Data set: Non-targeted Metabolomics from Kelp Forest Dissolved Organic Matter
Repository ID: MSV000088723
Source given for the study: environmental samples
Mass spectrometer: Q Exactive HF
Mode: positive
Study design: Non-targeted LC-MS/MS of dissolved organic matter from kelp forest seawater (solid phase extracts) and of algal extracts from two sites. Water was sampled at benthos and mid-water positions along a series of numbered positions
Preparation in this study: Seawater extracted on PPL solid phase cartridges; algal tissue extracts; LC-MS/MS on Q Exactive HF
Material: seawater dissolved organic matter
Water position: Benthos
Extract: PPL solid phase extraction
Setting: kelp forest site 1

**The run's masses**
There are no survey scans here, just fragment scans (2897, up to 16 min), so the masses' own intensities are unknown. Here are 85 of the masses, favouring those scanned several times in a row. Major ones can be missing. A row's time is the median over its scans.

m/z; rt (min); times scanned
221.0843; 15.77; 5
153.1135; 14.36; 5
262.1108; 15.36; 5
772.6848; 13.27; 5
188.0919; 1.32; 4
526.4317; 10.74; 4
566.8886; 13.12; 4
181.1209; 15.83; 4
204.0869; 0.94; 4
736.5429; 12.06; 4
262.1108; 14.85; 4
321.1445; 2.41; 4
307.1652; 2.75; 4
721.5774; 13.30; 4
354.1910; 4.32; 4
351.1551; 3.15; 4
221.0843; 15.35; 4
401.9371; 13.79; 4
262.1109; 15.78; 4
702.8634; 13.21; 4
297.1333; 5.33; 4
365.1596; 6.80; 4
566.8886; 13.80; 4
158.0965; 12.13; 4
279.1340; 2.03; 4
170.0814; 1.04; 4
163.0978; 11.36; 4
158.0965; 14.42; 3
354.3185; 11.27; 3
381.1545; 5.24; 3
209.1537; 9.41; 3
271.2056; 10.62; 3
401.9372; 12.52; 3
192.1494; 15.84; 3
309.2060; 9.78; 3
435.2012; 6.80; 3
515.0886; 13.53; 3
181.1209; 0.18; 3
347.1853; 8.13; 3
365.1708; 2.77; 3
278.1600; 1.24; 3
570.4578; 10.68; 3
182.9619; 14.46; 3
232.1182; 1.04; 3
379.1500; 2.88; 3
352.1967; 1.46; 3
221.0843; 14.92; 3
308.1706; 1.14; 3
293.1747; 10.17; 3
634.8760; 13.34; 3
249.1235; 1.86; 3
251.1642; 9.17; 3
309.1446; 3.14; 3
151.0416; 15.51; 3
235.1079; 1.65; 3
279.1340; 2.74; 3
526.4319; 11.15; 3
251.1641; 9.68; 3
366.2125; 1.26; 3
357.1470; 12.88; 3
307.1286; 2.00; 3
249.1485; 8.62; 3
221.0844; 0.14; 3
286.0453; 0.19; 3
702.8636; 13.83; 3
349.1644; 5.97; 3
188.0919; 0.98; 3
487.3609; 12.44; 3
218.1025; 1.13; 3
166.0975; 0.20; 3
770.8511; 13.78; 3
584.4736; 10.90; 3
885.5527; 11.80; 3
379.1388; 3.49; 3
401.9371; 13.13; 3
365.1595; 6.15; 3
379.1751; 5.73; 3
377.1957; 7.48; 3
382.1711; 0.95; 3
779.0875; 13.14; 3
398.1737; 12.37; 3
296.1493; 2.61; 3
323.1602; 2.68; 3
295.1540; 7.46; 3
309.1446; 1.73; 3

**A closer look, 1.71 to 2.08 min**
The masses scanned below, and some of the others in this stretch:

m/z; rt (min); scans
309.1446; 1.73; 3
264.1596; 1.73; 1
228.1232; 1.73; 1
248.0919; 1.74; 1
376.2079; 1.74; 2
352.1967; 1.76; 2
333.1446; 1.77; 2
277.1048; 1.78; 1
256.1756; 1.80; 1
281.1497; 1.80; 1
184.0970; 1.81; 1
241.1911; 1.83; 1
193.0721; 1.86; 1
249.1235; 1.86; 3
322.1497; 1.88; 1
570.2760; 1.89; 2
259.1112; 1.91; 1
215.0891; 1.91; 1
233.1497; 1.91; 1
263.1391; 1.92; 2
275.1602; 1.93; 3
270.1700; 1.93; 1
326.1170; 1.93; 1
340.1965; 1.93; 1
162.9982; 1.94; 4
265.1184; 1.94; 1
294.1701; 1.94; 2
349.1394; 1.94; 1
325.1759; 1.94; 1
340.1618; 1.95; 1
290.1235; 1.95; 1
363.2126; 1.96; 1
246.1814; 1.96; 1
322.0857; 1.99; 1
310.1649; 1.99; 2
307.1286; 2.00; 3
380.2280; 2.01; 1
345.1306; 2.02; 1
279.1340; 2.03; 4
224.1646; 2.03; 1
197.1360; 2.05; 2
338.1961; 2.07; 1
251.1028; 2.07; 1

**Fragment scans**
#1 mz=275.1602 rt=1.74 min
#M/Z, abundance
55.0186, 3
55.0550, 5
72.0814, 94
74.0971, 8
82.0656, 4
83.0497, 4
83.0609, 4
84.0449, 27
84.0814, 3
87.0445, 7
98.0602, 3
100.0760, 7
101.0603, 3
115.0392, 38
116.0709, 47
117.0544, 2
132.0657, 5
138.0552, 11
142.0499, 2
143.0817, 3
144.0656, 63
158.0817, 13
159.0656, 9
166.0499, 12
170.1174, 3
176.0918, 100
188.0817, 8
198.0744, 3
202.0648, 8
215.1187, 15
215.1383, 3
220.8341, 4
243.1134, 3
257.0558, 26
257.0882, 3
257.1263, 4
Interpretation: Ion C12H23N2O5+, likely [M+H]+ of C12H22N2O5; structure open.
Fragment ions: 176.0918: C7H14NO4+ (C5H9NO lost) | 159.0656: C7H11O4+ (C5H12N2O lost) | 158.0817: C7H12NO3+ (C5H11NO2 lost) | 144.0656: C6H10NO3+ (C6H13NO2 lost) | 138.0552: C7H8NO2+ | 132.0657: C5H10NO3+ (C7H13NO2 lost) | 116.0709: C5H10NO2+ (C7H13NO3 lost) | 115.0392: C5H7O3+ (C7H16N2O2 lost) | 100.0760: C5H10NO+ (C7H13NO4 lost) | 87.0445: C4H7O2+ (C8H16N2O3 lost) | 84.0449: C4H6NO+ (C8H17NO4 lost) | 83.0497: C5H7O+ (C7H16N2O4 lost) | 82.0656: C5H8N+ (C7H15NO5 lost) | 74.0971: C4H12N+ | 72.0814: C4H10N+ | 55.0550: C4H7+

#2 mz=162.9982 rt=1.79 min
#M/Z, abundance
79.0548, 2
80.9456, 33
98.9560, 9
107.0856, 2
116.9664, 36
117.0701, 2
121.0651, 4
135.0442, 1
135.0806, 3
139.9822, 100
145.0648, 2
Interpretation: Likely inorganic or metal-containing ion.

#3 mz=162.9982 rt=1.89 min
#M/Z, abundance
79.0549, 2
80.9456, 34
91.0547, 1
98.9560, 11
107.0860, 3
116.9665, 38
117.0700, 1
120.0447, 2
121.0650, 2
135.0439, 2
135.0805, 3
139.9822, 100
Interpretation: Likely inorganic or metal-containing ion.

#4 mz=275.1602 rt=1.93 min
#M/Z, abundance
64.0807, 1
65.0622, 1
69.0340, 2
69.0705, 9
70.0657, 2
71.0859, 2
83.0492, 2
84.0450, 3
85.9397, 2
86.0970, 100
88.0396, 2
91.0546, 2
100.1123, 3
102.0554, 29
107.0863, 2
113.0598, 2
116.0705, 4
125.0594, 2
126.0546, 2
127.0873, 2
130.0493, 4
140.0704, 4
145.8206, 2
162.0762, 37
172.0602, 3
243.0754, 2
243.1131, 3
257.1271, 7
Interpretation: Ion C12H23N2O5+, likely [M+H]+ of C12H22N2O5; structure open. Class: Carboxylic acids and derivatives.
Fragment ions: 162.0762: C6H12NO4+ (C6H11NO lost) | 102.0554: C4H8NO2+ (C8H15NO3 lost) | 86.0970: C5H12N+ (C7H11NO5 lost) | 69.0705: C5H9+

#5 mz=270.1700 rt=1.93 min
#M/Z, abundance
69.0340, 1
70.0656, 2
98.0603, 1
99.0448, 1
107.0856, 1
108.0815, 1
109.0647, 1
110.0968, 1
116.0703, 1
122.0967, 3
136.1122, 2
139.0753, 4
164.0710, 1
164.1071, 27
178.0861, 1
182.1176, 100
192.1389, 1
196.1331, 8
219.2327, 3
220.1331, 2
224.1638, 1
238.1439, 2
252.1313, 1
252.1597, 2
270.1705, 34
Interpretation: Ion formula C14H24NO4+; adduct and structure open.
Fragment ions: 270.1705: precursor | 196.1331: C11H18NO2+ (C3H6O2 lost) | 182.1176: C10H16NO2+ (C4H8O2 lost) | 164.1071: C10H14NO+ (C4H10O3 lost)

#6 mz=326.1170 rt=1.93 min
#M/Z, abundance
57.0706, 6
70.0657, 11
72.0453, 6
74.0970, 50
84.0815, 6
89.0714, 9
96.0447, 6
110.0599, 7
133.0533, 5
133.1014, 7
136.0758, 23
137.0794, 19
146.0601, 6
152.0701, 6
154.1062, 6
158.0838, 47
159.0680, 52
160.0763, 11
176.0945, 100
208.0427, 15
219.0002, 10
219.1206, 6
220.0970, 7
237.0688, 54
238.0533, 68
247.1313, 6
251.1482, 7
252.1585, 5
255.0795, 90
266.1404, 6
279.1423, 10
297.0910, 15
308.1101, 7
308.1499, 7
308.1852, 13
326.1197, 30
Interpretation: Ion C14H20N3O4S+, likely [M+H]+ of C14H19N3O4S; structure open.
Fragment ions: 326.1197: precursor | 297.0910: C13H17N2O4S+ (CH3N lost) | 255.0795: C11H15N2O3S+ (C3H5NO lost) | 238.0533: C11H12NO3S+ (C3H8N2O lost) | 237.0688: C11H13N2O2S+ (C3H7NO2 lost) | 220.0970: C12H14NO3+ (C2H6N2OS lost) | 208.0427: C10H10NO2S+ (C4H10N2O2 lost) | 176.0945: C10H12N2O+• | 160.0763: C10H10NO+ (C4H10N2O3S lost) | 159.0680: C10H9NO+• | 158.0838: C10H10N2+• | 152.0701: C8H10NO2+ (C6H10N2O2S lost) | 146.0601: C9H8NO+ (C5H12N2O3S lost) | 136.0758: C8H10NO+ (C6H10N2O3S lost) | 133.1014: C10H13+ (C4H7N3O4S lost) | 110.0599: C6H8NO+ | 96.0447: C5H6NO+ | 89.0714: C3H9N2O+ | 84.0815: C5H10N+ | 74.0970: C4H12N+ | 72.0453: C3H6NO+ | 70.0657: C4H8N+ | 57.0706: C4H9+

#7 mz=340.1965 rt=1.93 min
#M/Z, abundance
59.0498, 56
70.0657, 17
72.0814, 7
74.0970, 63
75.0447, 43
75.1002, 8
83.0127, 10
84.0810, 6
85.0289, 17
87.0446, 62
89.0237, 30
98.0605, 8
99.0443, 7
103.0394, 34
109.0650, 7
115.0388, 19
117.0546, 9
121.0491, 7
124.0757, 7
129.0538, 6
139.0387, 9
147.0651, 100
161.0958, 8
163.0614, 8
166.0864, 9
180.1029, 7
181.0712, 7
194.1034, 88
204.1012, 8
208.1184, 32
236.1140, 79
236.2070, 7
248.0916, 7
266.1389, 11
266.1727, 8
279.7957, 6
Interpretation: Best ion formula, uncertain: C14H30NO8+.
Fragment ions: 236.1140: C9H18NO6+ (C5H12O2 lost) | 208.1184: C8H18NO5+ (C6H12O3 lost) | 194.1034: C7H16NO5+ (C7H14O3 lost) | 181.0712: C6H13O6+ (C8H17NO2 lost) | 180.1029: C10H14NO2+ | 166.0864: C9H12NO2+ | 163.0614: C6H11O5+ (C8H19NO3 lost) | 161.0958: C11H13O+ | 147.0651: C6H11O4+ (C8H19NO4 lost) | 139.0387: C7H7O3+ | 124.0757: C7H10NO+ | 121.0491: C4H9O4+ | 117.0546: C5H9O3+ | 115.0388: C5H7O3+ | 109.0650: C7H9O+ | 103.0394: C4H7O3+ | 99.0443: C5H7O2+ | 98.0605: C5H8NO+ | 89.0237: C3H5O3+ | 87.0446: C4H7O2+ | 85.0289: C4H5O2+ | 84.0810: C5H10N+ | 83.0127: C4H3O2+ | 75.0447: C3H7O2+ | 74.0970: C4H12N+ | 72.0814: C4H10N+ | 70.0657: C4H8N+ | 59.0498: C3H7O+

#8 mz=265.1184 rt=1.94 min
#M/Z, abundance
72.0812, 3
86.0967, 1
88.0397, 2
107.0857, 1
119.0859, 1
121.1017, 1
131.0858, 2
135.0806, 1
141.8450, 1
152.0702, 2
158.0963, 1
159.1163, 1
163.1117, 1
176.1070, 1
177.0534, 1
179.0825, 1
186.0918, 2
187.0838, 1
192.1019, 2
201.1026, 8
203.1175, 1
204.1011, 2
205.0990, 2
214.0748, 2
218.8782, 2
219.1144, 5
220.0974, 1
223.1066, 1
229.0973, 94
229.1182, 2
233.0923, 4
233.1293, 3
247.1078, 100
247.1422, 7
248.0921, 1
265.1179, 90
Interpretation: Ion formula C13H17N2O4+; adduct and structure open.
Fragment ions: 265.1179: precursor | 247.1078: C13H15N2O3+ (H2O lost) | 233.0923: C12H13N2O3+ (CH4O lost) | 229.0973: C13H13N2O2+ (2 H2O lost) | 201.1026: C12H13N2O+ (CH2O2 + H2O lost)

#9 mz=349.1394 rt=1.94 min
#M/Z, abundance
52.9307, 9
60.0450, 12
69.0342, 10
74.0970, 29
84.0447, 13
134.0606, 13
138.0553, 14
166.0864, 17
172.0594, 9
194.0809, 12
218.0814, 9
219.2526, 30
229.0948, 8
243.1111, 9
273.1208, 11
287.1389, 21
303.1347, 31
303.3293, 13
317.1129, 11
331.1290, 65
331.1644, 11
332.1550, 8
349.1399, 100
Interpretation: Ion C17H21N2O6+, likely [M+H]+ of C17H20N2O6; structure open.
Fragment ions: 349.1399: precursor | 331.1290: C17H19N2O5+ (H2O lost) | 317.1129: C16H17N2O5+ (CH4O lost) | 303.1347: C16H19N2O4+ (CH2O2 lost) | 287.1389: C16H19N2O3+ (CH2O3 lost) | 243.1111: C11H17NO5+• | 229.0948: C10H15NO5+• | 218.0814: C12H12NO3+ (C5H9NO3 lost) | 194.0809: C10H12NO3+ (C7H9NO3 lost) | 166.0864: C9H12NO2+ (C8H9NO4 lost) | 138.0553: C7H8NO2+ | 134.0606: C8H8NO+ | 84.0447: C4H6NO+ | 74.0970: C4H12N+ | 69.0342: C4H5O+ | 60.0450: C2H6NO+
Ranked candidates for C17H20N2O6 [M+H]+: 0.17 COc1cc2c(cc1OC)CN1C(=O)N(CCCC(=O)O)C(=O)C1C2 | 0.83 other

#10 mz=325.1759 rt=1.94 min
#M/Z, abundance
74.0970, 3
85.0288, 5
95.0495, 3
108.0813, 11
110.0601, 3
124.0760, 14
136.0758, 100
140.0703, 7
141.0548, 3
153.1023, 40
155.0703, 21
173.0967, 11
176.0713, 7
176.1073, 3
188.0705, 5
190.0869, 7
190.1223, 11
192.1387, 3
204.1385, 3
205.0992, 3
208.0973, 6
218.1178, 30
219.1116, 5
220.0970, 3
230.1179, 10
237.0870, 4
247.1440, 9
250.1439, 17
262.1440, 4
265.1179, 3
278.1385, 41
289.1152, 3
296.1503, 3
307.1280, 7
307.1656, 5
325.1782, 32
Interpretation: Ion formula C16H25N2O5+; adduct and structure open.
Fragment ions: 325.1782: precursor | 307.1656: C16H23N2O4+ (H2O lost) | 278.1385: C15H20NO4+ (CH5NO lost) | 250.1439: C14H20NO3+ (C2H5NO2 lost) | 247.1440: C14H19N2O2+ (C2H6O3 lost) | 230.1179: C14H16NO2+ | 218.1178: C13H16NO2+ (C3H9NO3 lost) | 208.0973: C11H14NO3+ (C5H11NO2 lost) | 190.1223: C12H16NO+ (C4H9NO4 lost) | 190.0869: C11H12NO2+ (C5H13NO3 lost) | 176.0713: C10H10NO2+ (C6H15NO3 lost) | 173.0967: C12H13O+ (C4H12N2O4 lost) | 155.0703: C8H11O3+ (C8H14N2O2 lost) | 153.1023: C8H13N2O+ (C8H12O4 lost) | 140.0703: C7H10NO2+ (C9H15NO3 lost) | 136.0758: C8H10NO+ (C8H15NO4 lost) | 124.0760: C7H10NO+ | 108.0813: C7H10N+ | 85.0288: C4H5O2+

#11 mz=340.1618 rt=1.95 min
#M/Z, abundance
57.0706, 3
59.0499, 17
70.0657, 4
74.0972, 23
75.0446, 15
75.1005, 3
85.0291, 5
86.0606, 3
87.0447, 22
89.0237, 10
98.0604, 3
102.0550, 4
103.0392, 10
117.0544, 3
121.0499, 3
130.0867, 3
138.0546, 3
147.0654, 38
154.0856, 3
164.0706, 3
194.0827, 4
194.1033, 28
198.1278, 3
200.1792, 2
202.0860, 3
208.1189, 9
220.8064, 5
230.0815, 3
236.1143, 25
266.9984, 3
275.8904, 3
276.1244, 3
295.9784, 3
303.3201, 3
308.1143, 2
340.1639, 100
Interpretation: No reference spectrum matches. No formula scored well. Losses from the precursor: C5H8O4 to 208.1189, C6H10O4 to 194.1033. By mass alone: 147.0654 C6H11O4+, 130.0867 C6H12NO2+, 121.0499 C4H9O4+, 103.0392 C4H7O3+, 102.0550 C4H8NO2+, 98.0604 C5H8NO+, 89.0237 C3H5O3+, 87.0447 C4H7O2+, 86.0606 C4H8NO+, 75.0446 C3H7O2+, 70.0657 C4H8N+.

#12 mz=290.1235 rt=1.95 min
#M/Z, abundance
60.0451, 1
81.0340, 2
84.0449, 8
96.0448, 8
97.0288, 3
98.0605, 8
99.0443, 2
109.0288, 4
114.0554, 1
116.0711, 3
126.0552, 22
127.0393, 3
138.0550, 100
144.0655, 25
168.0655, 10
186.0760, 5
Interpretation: Ion formula C12H20NO7+; adduct and structure open.
Fragment ions: 186.0760: C8H12NO4+ (C4H8O3 lost) | 168.0655: C8H10NO3+ (C4H10O4 lost) | 144.0655: C6H10NO3+ (C6H10O4 lost) | 138.0550: C7H8NO2+ (C5H12O5 lost) | 126.0552: C6H8NO2+ (C6H12O5 lost) | 98.0605: C5H8NO+ (C7H12O6 lost) | 96.0448: C5H6NO+ (C7H14O6 lost) | 84.0449: C4H6NO+

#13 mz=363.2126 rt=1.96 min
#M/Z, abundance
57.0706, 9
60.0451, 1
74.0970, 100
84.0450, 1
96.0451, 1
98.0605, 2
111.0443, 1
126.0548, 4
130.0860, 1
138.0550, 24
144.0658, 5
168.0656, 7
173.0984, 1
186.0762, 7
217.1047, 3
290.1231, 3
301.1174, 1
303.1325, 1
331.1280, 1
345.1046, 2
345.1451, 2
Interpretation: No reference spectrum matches. Tentative formulas, best first: C16H31N2O7+ 0.62. Under C16H31N2O7+: assigned product ions: 186.0762 C8H12NO4+, 168.0656 C8H10NO3+, 144.0658 C6H10NO3+, 138.0550 C7H8NO2+, 126.0548 C6H8NO2+, 74.0970 C4H12N+, 57.0706 C4H9+.

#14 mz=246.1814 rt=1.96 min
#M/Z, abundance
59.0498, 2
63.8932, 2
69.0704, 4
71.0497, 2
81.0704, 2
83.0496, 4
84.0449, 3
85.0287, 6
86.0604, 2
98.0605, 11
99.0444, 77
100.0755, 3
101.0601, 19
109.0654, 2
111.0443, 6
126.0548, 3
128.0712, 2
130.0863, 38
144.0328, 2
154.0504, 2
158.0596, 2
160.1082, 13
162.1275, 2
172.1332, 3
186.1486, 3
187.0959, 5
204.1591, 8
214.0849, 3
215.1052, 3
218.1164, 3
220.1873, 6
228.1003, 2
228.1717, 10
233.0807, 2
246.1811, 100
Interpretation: Best ion formula, uncertain: C11H24N3O3+.
Fragment ions: 246.1811: precursor | 228.1717: C11H22N3O2+ (H2O lost) | 204.1591: C10H22NO3+ (CH2N2 lost) | 160.1082: C6H14N3O2+ (C5H10O lost) | 130.0863: C6H12NO2+ (C5H12N2O lost) | 126.0548: C6H8NO2+ | 111.0443: C6H7O2+ | 101.0601: C5H9O2+ (C6H15N3O lost) | 99.0444: C5H7O2+ (C6H17N3O lost) | 98.0605: C5H8NO+ (C6H16N2O2 lost) | 85.0287: C4H5O2+ (C7H19N3O lost) | 83.0496: C5H7O+ (C6H17N3O2 lost) | 69.0704: C5H9+ (C6H15N3O3 lost)

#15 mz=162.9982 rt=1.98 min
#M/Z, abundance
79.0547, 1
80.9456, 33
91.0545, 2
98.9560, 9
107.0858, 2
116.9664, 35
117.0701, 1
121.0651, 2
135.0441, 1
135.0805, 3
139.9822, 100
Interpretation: Likely inorganic or metal-containing ion.

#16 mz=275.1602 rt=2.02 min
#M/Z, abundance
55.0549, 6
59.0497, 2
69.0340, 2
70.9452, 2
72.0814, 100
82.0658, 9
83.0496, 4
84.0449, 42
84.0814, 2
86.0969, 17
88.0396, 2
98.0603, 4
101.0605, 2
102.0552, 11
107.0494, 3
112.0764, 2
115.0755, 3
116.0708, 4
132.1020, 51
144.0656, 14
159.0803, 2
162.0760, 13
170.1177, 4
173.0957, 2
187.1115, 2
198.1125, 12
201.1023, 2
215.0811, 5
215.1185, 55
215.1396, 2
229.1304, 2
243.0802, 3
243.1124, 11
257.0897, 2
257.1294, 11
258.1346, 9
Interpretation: Ion C12H23N2O5+, likely [M+H]+ of C12H22N2O5; structure open. Class: Carboxylic acids and derivatives.
Fragment ions: 258.1346: C12H20NO5+ (NH3 lost) | 198.1125: C10H16NO3+ (C2H7NO2 lost) | 170.1177: C9H16NO2+ (C3H7NO3 lost) | 162.0760: C6H12NO4+ (C6H11NO lost) | 144.0656: C6H10NO3+ (C6H13NO2 lost) | 132.1020: C6H14NO2+ (C6H9NO3 lost) | 102.0552: C4H8NO2+ (C8H15NO3 lost) | 86.0969: C5H12N+ (C7H11NO5 lost) | 84.0449: C4H6NO+ (C8H17NO4 lost) | 82.0658: C5H8N+ (C7H15NO5 lost) | 72.0814: C4H10N+ | 55.0549: C4H7+
Ranked candidates for C12H22N2O5 [M+H]+: 0.14 COC(=O)C(N)CCC(=O)NC(C(=O)OC)C(C)C (in silico) | 0.86 other

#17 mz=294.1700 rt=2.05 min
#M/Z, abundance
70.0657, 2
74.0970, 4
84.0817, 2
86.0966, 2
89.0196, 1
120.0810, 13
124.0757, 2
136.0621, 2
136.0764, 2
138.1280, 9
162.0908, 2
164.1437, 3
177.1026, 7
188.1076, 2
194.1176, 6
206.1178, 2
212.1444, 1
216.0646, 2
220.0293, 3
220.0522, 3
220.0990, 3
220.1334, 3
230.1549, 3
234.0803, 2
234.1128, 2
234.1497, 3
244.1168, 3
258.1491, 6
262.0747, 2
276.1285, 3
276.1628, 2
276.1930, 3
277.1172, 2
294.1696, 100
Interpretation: Ion formula C16H24NO4+; adduct and structure open.
Fragment ions: 294.1696: precursor | 258.1491: C16H20NO2+ (2 H2O lost) | 234.1497: C14H20NO2+ (C2H4O2 lost) | 234.1128: C13H16NO3+ (C3H8O lost) | 230.1549: C15H20NO+ (CH2O2 + H2O lost) | 220.1334: C13H18NO2+ (C3H6O2 lost) | 212.1444: C15H18N+ | 206.1178: C12H16NO2+ (C4H8O2 lost) | 194.1176: C11H16NO2+ (C5H8O2 lost) | 188.1076: C12H14NO+ (C4H10O3 lost) | 164.1437: C11H18N+ (C5H6O4 lost) | 162.0908: C10H12NO+ (C6H12O3 lost) | 138.1280: C9H16N+ (C7H8O4 lost) | 136.0764: C8H10NO+ (C8H14O3 lost) | 124.0757: C7H10NO+ (C9H14O3 lost) | 120.0810: C8H10N+ (C8H14O4 lost) | 86.0966: C5H12N+ | 84.0817: C5H10N+ | 74.0970: C4H12N+ | 70.0657: C4H8N+

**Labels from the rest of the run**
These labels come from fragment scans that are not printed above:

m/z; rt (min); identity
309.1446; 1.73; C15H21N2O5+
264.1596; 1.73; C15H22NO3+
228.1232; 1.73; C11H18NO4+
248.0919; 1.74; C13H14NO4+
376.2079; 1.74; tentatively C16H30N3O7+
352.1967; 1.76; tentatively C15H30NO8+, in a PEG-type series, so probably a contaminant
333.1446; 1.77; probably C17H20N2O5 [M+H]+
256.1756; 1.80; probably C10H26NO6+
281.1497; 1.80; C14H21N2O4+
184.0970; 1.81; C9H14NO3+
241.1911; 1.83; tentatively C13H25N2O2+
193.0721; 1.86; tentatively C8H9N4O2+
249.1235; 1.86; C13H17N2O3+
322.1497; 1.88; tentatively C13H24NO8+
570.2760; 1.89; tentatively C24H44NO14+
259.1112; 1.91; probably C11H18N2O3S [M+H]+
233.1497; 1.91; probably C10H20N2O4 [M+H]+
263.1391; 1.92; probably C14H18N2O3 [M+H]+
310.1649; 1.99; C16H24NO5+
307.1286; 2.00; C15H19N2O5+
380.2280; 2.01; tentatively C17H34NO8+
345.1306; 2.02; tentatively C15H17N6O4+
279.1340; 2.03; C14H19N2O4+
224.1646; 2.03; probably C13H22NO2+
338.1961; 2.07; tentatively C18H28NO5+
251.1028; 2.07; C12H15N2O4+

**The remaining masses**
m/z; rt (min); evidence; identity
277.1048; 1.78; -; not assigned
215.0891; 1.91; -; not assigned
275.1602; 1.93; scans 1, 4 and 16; probably C12H22N2O5 [M+H]+
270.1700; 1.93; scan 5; C14H24NO4+
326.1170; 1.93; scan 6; probably C14H19N3O4S [M+H]+
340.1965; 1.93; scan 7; tentatively C14H30NO8+
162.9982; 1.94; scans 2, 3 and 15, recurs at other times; probably an inorganic or metal-containing ion (perhaps background, or a peak's tail)
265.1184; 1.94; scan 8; C13H17N2O4+
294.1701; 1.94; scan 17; C16H24NO4+
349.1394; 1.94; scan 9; probably C17H20N2O6 [M+H]+
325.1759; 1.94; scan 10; C16H25N2O5+
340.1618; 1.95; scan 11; not assigned
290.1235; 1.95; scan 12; C12H20NO7+
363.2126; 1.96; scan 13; not assigned
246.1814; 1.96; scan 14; tentatively C11H24N3O3+
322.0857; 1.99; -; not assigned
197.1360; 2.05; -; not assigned